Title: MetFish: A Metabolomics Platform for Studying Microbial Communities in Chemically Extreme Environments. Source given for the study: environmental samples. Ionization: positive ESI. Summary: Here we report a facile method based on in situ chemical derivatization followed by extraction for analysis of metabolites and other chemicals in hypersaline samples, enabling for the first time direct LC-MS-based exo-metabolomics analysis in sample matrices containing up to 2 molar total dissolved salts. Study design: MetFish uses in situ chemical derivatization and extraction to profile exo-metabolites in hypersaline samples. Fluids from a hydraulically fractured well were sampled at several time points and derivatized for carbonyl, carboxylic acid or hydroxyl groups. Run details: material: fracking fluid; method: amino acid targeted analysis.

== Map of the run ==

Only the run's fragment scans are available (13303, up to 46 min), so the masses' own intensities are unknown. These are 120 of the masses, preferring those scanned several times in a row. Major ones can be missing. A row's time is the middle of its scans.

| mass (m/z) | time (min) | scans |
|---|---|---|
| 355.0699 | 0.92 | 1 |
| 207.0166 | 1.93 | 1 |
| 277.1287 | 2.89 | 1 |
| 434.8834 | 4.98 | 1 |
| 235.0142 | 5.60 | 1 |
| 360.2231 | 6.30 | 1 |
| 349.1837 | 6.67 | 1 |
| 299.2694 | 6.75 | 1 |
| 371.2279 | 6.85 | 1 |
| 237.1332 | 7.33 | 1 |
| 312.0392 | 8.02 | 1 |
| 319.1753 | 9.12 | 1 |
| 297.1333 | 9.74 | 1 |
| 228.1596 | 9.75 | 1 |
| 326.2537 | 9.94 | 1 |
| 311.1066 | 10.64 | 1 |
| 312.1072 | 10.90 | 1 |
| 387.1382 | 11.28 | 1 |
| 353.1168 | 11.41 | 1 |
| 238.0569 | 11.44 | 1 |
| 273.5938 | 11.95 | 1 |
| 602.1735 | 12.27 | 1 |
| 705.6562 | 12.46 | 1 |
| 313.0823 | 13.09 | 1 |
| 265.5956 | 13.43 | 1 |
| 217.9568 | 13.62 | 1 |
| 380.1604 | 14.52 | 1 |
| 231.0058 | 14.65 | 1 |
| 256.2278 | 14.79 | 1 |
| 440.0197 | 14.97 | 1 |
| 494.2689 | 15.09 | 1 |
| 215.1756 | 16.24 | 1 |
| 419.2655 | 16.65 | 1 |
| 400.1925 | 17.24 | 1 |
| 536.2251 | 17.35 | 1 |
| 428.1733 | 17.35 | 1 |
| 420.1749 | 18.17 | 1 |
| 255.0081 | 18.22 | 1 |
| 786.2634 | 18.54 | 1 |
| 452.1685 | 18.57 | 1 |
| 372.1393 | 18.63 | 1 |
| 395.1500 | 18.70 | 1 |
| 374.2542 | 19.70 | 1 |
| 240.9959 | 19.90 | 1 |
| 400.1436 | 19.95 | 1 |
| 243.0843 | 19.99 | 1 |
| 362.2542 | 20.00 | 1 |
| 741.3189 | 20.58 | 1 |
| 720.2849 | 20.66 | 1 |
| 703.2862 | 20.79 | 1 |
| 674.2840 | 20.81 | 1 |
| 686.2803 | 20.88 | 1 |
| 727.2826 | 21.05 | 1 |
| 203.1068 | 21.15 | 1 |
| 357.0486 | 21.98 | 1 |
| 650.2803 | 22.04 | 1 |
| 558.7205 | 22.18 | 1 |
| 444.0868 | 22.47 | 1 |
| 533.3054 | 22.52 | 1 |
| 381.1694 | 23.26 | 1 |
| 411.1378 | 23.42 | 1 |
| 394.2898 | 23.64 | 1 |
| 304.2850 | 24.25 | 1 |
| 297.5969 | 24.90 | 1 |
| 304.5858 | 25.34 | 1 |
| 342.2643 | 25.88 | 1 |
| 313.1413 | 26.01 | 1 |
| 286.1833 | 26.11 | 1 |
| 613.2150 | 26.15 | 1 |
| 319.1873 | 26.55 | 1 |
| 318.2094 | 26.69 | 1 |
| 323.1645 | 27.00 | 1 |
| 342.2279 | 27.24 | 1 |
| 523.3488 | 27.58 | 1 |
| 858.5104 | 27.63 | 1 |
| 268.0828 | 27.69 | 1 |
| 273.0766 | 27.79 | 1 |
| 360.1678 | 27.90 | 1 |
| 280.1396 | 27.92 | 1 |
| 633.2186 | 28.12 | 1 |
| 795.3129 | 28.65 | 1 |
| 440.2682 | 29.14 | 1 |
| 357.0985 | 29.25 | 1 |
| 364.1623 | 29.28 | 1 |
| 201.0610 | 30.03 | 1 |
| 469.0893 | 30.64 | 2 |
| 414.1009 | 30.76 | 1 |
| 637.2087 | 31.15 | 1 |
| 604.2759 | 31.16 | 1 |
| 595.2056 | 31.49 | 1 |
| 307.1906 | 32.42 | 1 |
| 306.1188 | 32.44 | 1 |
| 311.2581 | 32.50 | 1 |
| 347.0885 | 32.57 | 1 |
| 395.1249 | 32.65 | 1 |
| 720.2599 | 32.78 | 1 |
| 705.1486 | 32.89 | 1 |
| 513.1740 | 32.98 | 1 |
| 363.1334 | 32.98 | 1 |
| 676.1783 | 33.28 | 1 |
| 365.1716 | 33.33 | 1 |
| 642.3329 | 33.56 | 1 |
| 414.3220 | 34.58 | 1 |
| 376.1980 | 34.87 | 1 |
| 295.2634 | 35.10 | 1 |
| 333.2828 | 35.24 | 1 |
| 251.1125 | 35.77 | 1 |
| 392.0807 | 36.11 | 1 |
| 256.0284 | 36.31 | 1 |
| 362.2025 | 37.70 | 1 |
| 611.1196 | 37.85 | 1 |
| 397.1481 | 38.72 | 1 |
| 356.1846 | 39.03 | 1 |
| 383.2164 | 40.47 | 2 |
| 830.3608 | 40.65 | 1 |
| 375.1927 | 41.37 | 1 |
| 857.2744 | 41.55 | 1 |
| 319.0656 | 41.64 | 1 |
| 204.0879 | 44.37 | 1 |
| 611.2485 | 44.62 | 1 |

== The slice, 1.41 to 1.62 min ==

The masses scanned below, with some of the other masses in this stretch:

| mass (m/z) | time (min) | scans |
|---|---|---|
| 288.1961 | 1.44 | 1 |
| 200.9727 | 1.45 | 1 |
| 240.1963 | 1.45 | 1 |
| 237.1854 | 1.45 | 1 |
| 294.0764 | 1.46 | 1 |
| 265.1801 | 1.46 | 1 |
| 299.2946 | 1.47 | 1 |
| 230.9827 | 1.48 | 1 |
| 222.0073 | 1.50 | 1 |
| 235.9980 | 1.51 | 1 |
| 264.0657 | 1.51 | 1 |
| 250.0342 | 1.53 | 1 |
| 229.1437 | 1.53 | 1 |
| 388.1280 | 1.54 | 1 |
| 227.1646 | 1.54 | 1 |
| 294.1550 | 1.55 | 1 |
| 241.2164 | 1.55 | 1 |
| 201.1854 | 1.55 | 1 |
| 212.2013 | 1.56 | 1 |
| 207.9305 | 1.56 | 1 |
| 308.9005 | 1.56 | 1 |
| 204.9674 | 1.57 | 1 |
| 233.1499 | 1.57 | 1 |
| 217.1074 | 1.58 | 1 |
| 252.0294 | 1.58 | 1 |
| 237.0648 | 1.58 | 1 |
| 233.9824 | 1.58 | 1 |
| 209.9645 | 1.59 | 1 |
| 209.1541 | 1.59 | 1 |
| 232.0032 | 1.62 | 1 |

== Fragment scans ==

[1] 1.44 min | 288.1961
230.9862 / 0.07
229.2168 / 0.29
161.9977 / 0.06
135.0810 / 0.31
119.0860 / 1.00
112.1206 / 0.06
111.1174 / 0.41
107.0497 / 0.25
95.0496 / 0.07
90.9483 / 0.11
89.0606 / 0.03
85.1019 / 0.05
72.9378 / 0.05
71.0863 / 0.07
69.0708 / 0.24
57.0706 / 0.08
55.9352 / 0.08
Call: Likely formula C18H22O2 ([M+NH4]+, ion C18H26NO2+). (p = 0.98).
Peaks: 57.0706 = C4H9+; 69.0708 = C5H9+; 71.0863 = C5H11+; 85.1019 = C6H13+; 95.0496 = C6H7O+ (loss of C12H19NO); 107.0497 = C7H7O+ (loss of C11H19NO); 111.1174 = C8H15+ (loss of C10H11NO2); 119.0860 = C9H11+ (loss of C9H15NO2); 135.0810 = C9H11O+ (loss of C9H15NO)

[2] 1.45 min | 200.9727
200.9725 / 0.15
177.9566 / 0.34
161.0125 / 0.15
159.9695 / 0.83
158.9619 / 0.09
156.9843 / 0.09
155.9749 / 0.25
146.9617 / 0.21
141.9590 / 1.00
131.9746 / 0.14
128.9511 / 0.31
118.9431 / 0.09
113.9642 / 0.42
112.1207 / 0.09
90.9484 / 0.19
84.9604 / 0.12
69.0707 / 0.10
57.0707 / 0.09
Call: Reads as inorganic or metal-containing ion. (p = 0.80)

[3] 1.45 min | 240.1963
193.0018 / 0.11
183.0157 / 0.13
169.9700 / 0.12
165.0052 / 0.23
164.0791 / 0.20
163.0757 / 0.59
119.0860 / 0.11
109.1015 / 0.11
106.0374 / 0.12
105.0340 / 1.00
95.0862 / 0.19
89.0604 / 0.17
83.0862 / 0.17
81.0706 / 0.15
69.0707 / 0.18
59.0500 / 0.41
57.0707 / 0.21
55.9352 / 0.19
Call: Likely formula C14H22O2 ([M+NH4]+, ion C14H26NO2+). (p = 0.94).
Peaks: 57.0707 = C4H9+ (loss of C10H17NO2); 59.0500 = C3H7O+ (loss of C11H19NO); 69.0707 = C5H9+ (loss of C9H17NO2); 81.0706 = C6H9+ (loss of C8H17NO2); 83.0862 = C6H11+ (loss of C8H15NO2); 95.0862 = C7H11+ (loss of C7H15NO2); 105.0340 = C7H5O+; 109.1015 = C8H13+ (loss of C6H13NO2); 119.0860 = C9H11+

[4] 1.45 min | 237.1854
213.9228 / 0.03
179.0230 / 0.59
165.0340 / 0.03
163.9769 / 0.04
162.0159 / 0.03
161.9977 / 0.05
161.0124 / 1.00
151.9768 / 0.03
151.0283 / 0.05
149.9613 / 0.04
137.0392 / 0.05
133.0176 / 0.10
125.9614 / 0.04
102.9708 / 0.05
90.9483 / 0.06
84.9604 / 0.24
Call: Best ion formula, uncertain: C15H25O2+. This spectrum alone may not be enough to confirm it. Much of the strong signal is not assigned to this ion.

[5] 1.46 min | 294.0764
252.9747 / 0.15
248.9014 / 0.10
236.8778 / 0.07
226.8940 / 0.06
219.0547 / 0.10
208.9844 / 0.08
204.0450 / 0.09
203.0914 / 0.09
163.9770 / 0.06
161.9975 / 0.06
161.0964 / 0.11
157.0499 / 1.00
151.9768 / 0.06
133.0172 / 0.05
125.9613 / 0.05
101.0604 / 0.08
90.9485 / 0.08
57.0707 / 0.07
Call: Low-mass fragments fit 101.0604 C5H9O2+, 57.0707 C4H9+. Ranked ion formulas (unconfirmed): C17H12NO4+, score 0.43.

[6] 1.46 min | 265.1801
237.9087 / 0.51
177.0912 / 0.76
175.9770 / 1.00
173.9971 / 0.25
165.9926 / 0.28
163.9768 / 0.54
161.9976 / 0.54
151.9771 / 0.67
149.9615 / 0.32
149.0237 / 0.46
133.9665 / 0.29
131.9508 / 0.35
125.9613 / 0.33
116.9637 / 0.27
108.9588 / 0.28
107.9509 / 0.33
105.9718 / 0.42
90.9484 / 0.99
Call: No annotation.

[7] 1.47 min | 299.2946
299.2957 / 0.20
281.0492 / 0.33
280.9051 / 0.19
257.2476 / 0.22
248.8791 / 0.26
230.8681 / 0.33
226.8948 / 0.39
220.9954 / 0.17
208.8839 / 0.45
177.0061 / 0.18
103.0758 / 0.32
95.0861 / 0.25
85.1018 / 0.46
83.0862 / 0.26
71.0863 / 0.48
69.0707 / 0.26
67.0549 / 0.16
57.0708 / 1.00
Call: Likely formula C19H38O2 ([M+H]+, ion C19H39O2+). (p = 0.97).
Peaks: 57.0708 = C4H9+; 67.0549 = C5H7+; 69.0707 = C5H9+; 71.0863 = C5H11+; 83.0862 = C6H11+; 85.1018 = C6H13+; 95.0861 = C7H11+; 103.0758 = C5H11O2+ (loss of C14H28); 299.2957 = C19H39O2+ (precursor)

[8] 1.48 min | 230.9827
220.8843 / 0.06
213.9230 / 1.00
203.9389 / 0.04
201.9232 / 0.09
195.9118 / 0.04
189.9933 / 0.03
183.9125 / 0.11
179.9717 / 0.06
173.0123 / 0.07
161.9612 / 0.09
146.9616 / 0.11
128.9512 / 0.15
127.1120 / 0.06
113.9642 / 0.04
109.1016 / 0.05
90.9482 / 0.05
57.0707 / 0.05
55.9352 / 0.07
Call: Reads as inorganic or metal-containing ion. (p = 0.80)

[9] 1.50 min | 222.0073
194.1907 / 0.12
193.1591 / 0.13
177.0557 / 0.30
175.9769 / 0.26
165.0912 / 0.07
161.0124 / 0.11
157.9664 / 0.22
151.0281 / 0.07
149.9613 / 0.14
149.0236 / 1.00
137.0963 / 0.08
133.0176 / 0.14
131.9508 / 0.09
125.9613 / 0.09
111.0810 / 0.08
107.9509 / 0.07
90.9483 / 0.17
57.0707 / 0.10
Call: Likely calcium adduct ion: CaC9H7N2ONa+. (p = 0.59)

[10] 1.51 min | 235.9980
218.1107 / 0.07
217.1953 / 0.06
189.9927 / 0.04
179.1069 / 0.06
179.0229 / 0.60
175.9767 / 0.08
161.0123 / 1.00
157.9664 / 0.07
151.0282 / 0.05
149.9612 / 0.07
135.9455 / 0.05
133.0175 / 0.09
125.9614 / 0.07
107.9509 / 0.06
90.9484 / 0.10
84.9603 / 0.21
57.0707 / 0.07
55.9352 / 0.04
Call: Likely calcium adduct ion: CaC7H9O5Na+. (p = 0.56)

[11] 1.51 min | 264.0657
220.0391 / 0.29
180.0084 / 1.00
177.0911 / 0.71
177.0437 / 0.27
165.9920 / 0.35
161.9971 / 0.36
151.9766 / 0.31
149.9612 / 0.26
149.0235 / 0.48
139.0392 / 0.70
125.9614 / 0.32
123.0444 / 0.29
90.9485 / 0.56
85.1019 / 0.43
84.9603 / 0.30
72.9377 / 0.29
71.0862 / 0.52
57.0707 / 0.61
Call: Reads as metal adduct ion. (p = 0.55)

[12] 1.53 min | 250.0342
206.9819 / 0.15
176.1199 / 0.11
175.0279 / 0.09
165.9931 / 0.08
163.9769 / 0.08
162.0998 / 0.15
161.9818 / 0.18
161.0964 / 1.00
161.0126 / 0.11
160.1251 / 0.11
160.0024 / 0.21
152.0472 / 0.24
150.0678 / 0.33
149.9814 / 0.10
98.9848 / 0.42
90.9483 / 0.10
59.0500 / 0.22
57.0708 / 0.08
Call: Low-mass fragments fit 59.0500 C3H7O+.

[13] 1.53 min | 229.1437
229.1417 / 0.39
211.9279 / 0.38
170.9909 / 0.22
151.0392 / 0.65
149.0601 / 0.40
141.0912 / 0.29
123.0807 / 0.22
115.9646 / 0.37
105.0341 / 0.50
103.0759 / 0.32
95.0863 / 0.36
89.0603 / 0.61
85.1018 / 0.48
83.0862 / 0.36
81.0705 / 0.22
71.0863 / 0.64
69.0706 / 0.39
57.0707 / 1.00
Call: Likely formula C12H20O4 ([M+H]+, ion C12H21O4+). (p = 0.96).
Peaks: 57.0707 = C4H9+ (loss of C8H12O4); 69.0706 = C5H9+ (loss of C7H12O4); 71.0863 = C5H11+ (loss of C7H10O4); 81.0705 = C6H9+ (loss of C6H12O4); 83.0862 = C6H11+ (loss of C6H10O4); 85.1018 = C6H13+ (loss of C6H8O4); 89.0603 = C4H9O2+ (loss of C8H12O2); 95.0863 = C7H11+ (loss of C5H10O4); 103.0759 = C5H11O2+ (loss of C7H10O2); 105.0341 = C7H5O+; 123.0807 = C8H11O+ (loss of C4H10O3); 141.0912 = C8H13O2+ (loss of C4H8O2); 149.0601 = C9H9O2+

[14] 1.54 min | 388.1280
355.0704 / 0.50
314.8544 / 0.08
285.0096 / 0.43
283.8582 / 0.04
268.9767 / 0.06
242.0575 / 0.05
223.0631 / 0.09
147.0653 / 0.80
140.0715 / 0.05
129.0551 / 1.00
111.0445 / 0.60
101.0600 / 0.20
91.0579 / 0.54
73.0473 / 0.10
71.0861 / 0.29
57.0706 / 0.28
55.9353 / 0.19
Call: Low-mass fragments fit 129.0551 C6H9O3+, 111.0445 C6H7O2+, 101.0600 C5H9O2+, 71.0861 C5H11+, 57.0706 C4H9+.

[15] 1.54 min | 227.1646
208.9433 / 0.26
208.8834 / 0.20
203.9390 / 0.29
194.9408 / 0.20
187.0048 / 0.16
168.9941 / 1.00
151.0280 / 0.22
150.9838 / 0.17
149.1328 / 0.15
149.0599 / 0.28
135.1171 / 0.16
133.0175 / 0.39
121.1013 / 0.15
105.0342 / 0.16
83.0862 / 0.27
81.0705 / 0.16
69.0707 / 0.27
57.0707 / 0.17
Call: Likely formula C13H22O3 ([M+H]+, ion C13H23O3+). Much of the strong signal is not assigned to this ion.

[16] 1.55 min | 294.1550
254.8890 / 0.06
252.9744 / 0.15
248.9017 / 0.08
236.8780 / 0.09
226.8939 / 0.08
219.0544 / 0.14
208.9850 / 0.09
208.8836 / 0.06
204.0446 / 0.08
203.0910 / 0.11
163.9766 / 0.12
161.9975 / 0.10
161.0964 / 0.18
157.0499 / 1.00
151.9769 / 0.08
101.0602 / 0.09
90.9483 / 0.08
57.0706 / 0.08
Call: Tentatively Triethyl citrate, CCOC(=O)CC(O)(CC(=O)OCC)C(=O)OCC or a related isomer (C12H20O7, [M+NH4]+). (p = 0.54).
Peaks: 57.0706 = C4H9+; 101.0602 = C5H9O2+ (loss of C7H15NO5); 157.0499 = C7H9O4+; 161.0964 = C11H13O+

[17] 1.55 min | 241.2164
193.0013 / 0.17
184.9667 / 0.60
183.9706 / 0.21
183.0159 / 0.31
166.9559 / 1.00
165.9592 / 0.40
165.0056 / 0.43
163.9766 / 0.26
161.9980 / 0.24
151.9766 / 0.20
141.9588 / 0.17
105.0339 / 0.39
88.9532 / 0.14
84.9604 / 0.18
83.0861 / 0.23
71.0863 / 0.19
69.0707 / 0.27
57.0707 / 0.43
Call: Likely formula C15H28O2 ([M+H]+, ion C15H29O2+). Much of the strong signal is not assigned to this ion.

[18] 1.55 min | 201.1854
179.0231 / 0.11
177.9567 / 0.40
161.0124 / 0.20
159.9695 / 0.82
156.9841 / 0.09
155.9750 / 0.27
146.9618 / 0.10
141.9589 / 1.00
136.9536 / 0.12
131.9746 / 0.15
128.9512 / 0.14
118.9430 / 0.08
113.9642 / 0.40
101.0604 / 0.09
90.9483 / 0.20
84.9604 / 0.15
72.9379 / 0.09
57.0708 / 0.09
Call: Likely formula C12H24O2 ([M+H]+, ion C12H25O2+). Much of the strong signal is not assigned to this ion.

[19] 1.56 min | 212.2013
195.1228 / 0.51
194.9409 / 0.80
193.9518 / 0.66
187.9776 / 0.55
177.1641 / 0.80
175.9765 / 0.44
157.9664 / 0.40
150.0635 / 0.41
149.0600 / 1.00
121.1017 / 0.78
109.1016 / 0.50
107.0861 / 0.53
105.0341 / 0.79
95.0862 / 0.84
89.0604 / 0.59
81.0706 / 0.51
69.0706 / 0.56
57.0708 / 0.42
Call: Likely formula C13H22O ([M+NH4]+, ion C13H26NO+). Much of the strong signal is not assigned to this ion.

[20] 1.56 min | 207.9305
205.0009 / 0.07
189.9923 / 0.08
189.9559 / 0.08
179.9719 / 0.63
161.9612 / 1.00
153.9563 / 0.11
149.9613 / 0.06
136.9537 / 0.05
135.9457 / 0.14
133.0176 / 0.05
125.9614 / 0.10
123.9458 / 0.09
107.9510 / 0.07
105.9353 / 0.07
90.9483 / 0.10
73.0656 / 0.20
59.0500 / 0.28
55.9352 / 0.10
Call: Reads as inorganic or metal-containing ion. (p = 0.80)

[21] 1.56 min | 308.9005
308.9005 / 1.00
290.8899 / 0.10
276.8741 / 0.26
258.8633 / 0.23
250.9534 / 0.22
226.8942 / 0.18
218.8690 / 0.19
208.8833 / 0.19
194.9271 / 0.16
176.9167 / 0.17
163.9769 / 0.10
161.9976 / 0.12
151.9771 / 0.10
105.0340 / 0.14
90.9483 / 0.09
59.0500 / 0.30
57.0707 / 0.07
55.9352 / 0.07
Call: Reads as inorganic or metal-containing ion. (p = 0.80)

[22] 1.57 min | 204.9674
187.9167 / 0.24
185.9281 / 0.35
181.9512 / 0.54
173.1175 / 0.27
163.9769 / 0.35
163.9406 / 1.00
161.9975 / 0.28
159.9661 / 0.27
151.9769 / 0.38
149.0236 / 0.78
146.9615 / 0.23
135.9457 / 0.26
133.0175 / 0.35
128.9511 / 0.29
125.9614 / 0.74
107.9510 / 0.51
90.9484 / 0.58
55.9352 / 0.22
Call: Reads as inorganic or metal-containing ion. (p = 0.80)

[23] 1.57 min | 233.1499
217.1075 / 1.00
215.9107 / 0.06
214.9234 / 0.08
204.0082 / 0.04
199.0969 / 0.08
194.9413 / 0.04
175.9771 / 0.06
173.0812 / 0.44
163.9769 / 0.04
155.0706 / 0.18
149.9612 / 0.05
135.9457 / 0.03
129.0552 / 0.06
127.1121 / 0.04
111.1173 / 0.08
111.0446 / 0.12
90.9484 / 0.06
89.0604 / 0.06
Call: Low-mass fragments fit 129.0552 C6H9O3+, 111.1173 C8H15+, 111.0446 C6H7O2+, 89.0604 C4H9O2+.

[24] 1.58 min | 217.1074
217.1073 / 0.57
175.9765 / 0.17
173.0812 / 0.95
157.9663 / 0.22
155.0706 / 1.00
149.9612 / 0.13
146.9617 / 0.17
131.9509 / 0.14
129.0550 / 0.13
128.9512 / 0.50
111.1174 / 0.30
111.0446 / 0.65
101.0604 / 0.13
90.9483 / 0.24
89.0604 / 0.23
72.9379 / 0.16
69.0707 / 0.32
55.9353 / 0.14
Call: Best ion formula, uncertain: C10H17O5+. (p = 0.81).
Peaks: 69.0707 = C5H9+ (loss of C5H8O5); 89.0604 = C4H9O2+ (loss of C6H8O3); 101.0604 = C5H9O2+ (loss of C5H8O3); 111.0446 = C6H7O2+ (loss of C4H10O3); 111.1174 = C8H15+ (loss of C2H2O5); 129.0550 = C6H9O3+ (loss of C4H8O2); 155.0706 = C8H11O3+ (loss of C2H6O2); 173.0812 = C8H13O4+ (loss of C2H4O); 217.1073 = C10H17O5+ (precursor)

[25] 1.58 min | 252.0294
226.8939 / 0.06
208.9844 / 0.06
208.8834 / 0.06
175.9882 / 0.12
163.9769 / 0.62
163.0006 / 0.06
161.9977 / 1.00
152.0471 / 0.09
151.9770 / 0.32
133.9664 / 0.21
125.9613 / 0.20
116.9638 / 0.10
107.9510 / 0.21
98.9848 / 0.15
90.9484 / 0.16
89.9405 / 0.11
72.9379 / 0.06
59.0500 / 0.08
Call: Reads as inorganic or metal-containing ion. (p = 0.80)

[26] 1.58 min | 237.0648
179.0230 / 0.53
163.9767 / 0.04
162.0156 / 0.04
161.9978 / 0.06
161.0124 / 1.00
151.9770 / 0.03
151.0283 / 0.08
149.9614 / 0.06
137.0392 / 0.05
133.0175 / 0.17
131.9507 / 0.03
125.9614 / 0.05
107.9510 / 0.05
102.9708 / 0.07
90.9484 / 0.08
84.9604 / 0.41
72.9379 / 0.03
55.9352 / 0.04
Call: Likely calcium adduct ion: CaC7H17O6+. (p = 0.95)

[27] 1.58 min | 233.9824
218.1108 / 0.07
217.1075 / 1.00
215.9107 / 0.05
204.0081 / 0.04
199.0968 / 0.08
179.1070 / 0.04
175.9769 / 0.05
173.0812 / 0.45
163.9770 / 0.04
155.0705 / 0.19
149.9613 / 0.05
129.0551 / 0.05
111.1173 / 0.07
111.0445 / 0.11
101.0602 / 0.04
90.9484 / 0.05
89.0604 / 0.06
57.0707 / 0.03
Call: Unknown.

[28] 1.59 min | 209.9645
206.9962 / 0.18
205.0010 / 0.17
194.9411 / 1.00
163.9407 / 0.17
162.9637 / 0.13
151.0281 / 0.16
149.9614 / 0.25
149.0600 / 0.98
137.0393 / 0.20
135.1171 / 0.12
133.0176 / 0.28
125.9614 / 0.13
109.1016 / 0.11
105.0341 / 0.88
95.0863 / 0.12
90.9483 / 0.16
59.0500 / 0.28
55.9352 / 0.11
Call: Unassigned.

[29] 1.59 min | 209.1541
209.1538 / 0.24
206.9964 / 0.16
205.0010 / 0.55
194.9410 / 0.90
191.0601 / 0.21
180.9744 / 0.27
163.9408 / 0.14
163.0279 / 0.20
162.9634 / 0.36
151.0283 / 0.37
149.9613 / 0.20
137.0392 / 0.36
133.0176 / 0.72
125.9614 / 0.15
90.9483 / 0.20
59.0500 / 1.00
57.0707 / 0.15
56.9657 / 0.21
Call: Likely formula C13H20O2 ([M+H]+, ion C13H21O2+). Much of the strong signal is not assigned to this ion.

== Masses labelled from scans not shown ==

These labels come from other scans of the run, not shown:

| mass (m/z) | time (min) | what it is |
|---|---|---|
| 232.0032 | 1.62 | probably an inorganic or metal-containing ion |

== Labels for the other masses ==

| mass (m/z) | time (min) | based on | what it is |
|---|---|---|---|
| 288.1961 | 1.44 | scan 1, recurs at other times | probably C18H22O2 [M+NH4]+ (perhaps background, or a peak's tail) |
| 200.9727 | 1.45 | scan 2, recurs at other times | probably an inorganic or metal-containing ion (perhaps background, or a peak's tail) |
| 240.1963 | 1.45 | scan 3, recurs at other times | probably C14H22O2 [M+NH4]+ (perhaps background, or a peak's tail) |
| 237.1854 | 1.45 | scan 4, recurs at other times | tentatively C15H25O2+ (the spectrum may be mixed) (perhaps background, or a peak's tail) |
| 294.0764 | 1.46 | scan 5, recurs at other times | unlabelled (perhaps background, or a peak's tail) |
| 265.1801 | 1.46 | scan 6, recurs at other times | unlabelled (perhaps background, or a peak's tail) |
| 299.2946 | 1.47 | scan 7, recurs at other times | probably C19H38O2 [M+H]+ (perhaps background, or a peak's tail) |
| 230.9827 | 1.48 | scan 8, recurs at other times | probably an inorganic or metal-containing ion (perhaps background, or a peak's tail) |
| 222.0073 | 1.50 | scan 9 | probably a calcium adduct ion |
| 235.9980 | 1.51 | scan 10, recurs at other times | probably a calcium adduct ion (perhaps background, or a peak's tail) |
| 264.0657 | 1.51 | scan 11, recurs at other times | probably a metal adduct ion (perhaps background, or a peak's tail) |
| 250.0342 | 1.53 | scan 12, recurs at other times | unlabelled (perhaps background, or a peak's tail) |
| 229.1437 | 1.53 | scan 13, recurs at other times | probably C12H20O4 [M+H]+ (perhaps background, or a peak's tail) |
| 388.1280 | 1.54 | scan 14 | unlabelled |
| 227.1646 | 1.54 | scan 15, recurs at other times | probably C13H22O3 [M+H]+ (the spectrum may be mixed) (perhaps background, or a peak's tail) |
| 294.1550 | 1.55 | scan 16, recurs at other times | tentatively Triethyl citrate or an isomer, C12H20O7 [M+NH4]+, usually a lab contaminant (perhaps background, or a peak's tail) |
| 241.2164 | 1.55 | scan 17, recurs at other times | probably C15H28O2 [M+H]+ (the spectrum may be mixed) (perhaps background, or a peak's tail) |
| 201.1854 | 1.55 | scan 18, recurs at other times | probably C12H24O2 [M+H]+ (the spectrum may be mixed) (perhaps background, or a peak's tail) |
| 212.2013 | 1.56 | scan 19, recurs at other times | probably C13H22O [M+NH4]+ (the spectrum may be mixed) (perhaps background, or a peak's tail) |
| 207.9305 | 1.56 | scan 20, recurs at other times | probably an inorganic or metal-containing ion (perhaps background, or a peak's tail) |
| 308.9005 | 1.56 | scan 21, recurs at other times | probably an inorganic or metal-containing ion (perhaps background, or a peak's tail) |
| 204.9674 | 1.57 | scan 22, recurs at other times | probably an inorganic or metal-containing ion (perhaps background, or a peak's tail) |
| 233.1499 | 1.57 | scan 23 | unlabelled |
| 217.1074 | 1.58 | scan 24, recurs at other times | tentatively C10H17O5+ (perhaps background, or a peak's tail) |
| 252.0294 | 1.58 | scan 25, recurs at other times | probably an inorganic or metal-containing ion (perhaps background, or a peak's tail) |
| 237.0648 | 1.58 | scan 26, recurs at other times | probably a calcium adduct ion (perhaps background, or a peak's tail) |
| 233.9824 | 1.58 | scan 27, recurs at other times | unlabelled (perhaps background, or a peak's tail) |
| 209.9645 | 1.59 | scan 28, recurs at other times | unlabelled (perhaps background, or a peak's tail) |
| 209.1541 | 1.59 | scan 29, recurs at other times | probably C13H20O2 [M+H]+ (the spectrum may be mixed) (perhaps background, or a peak's tail) |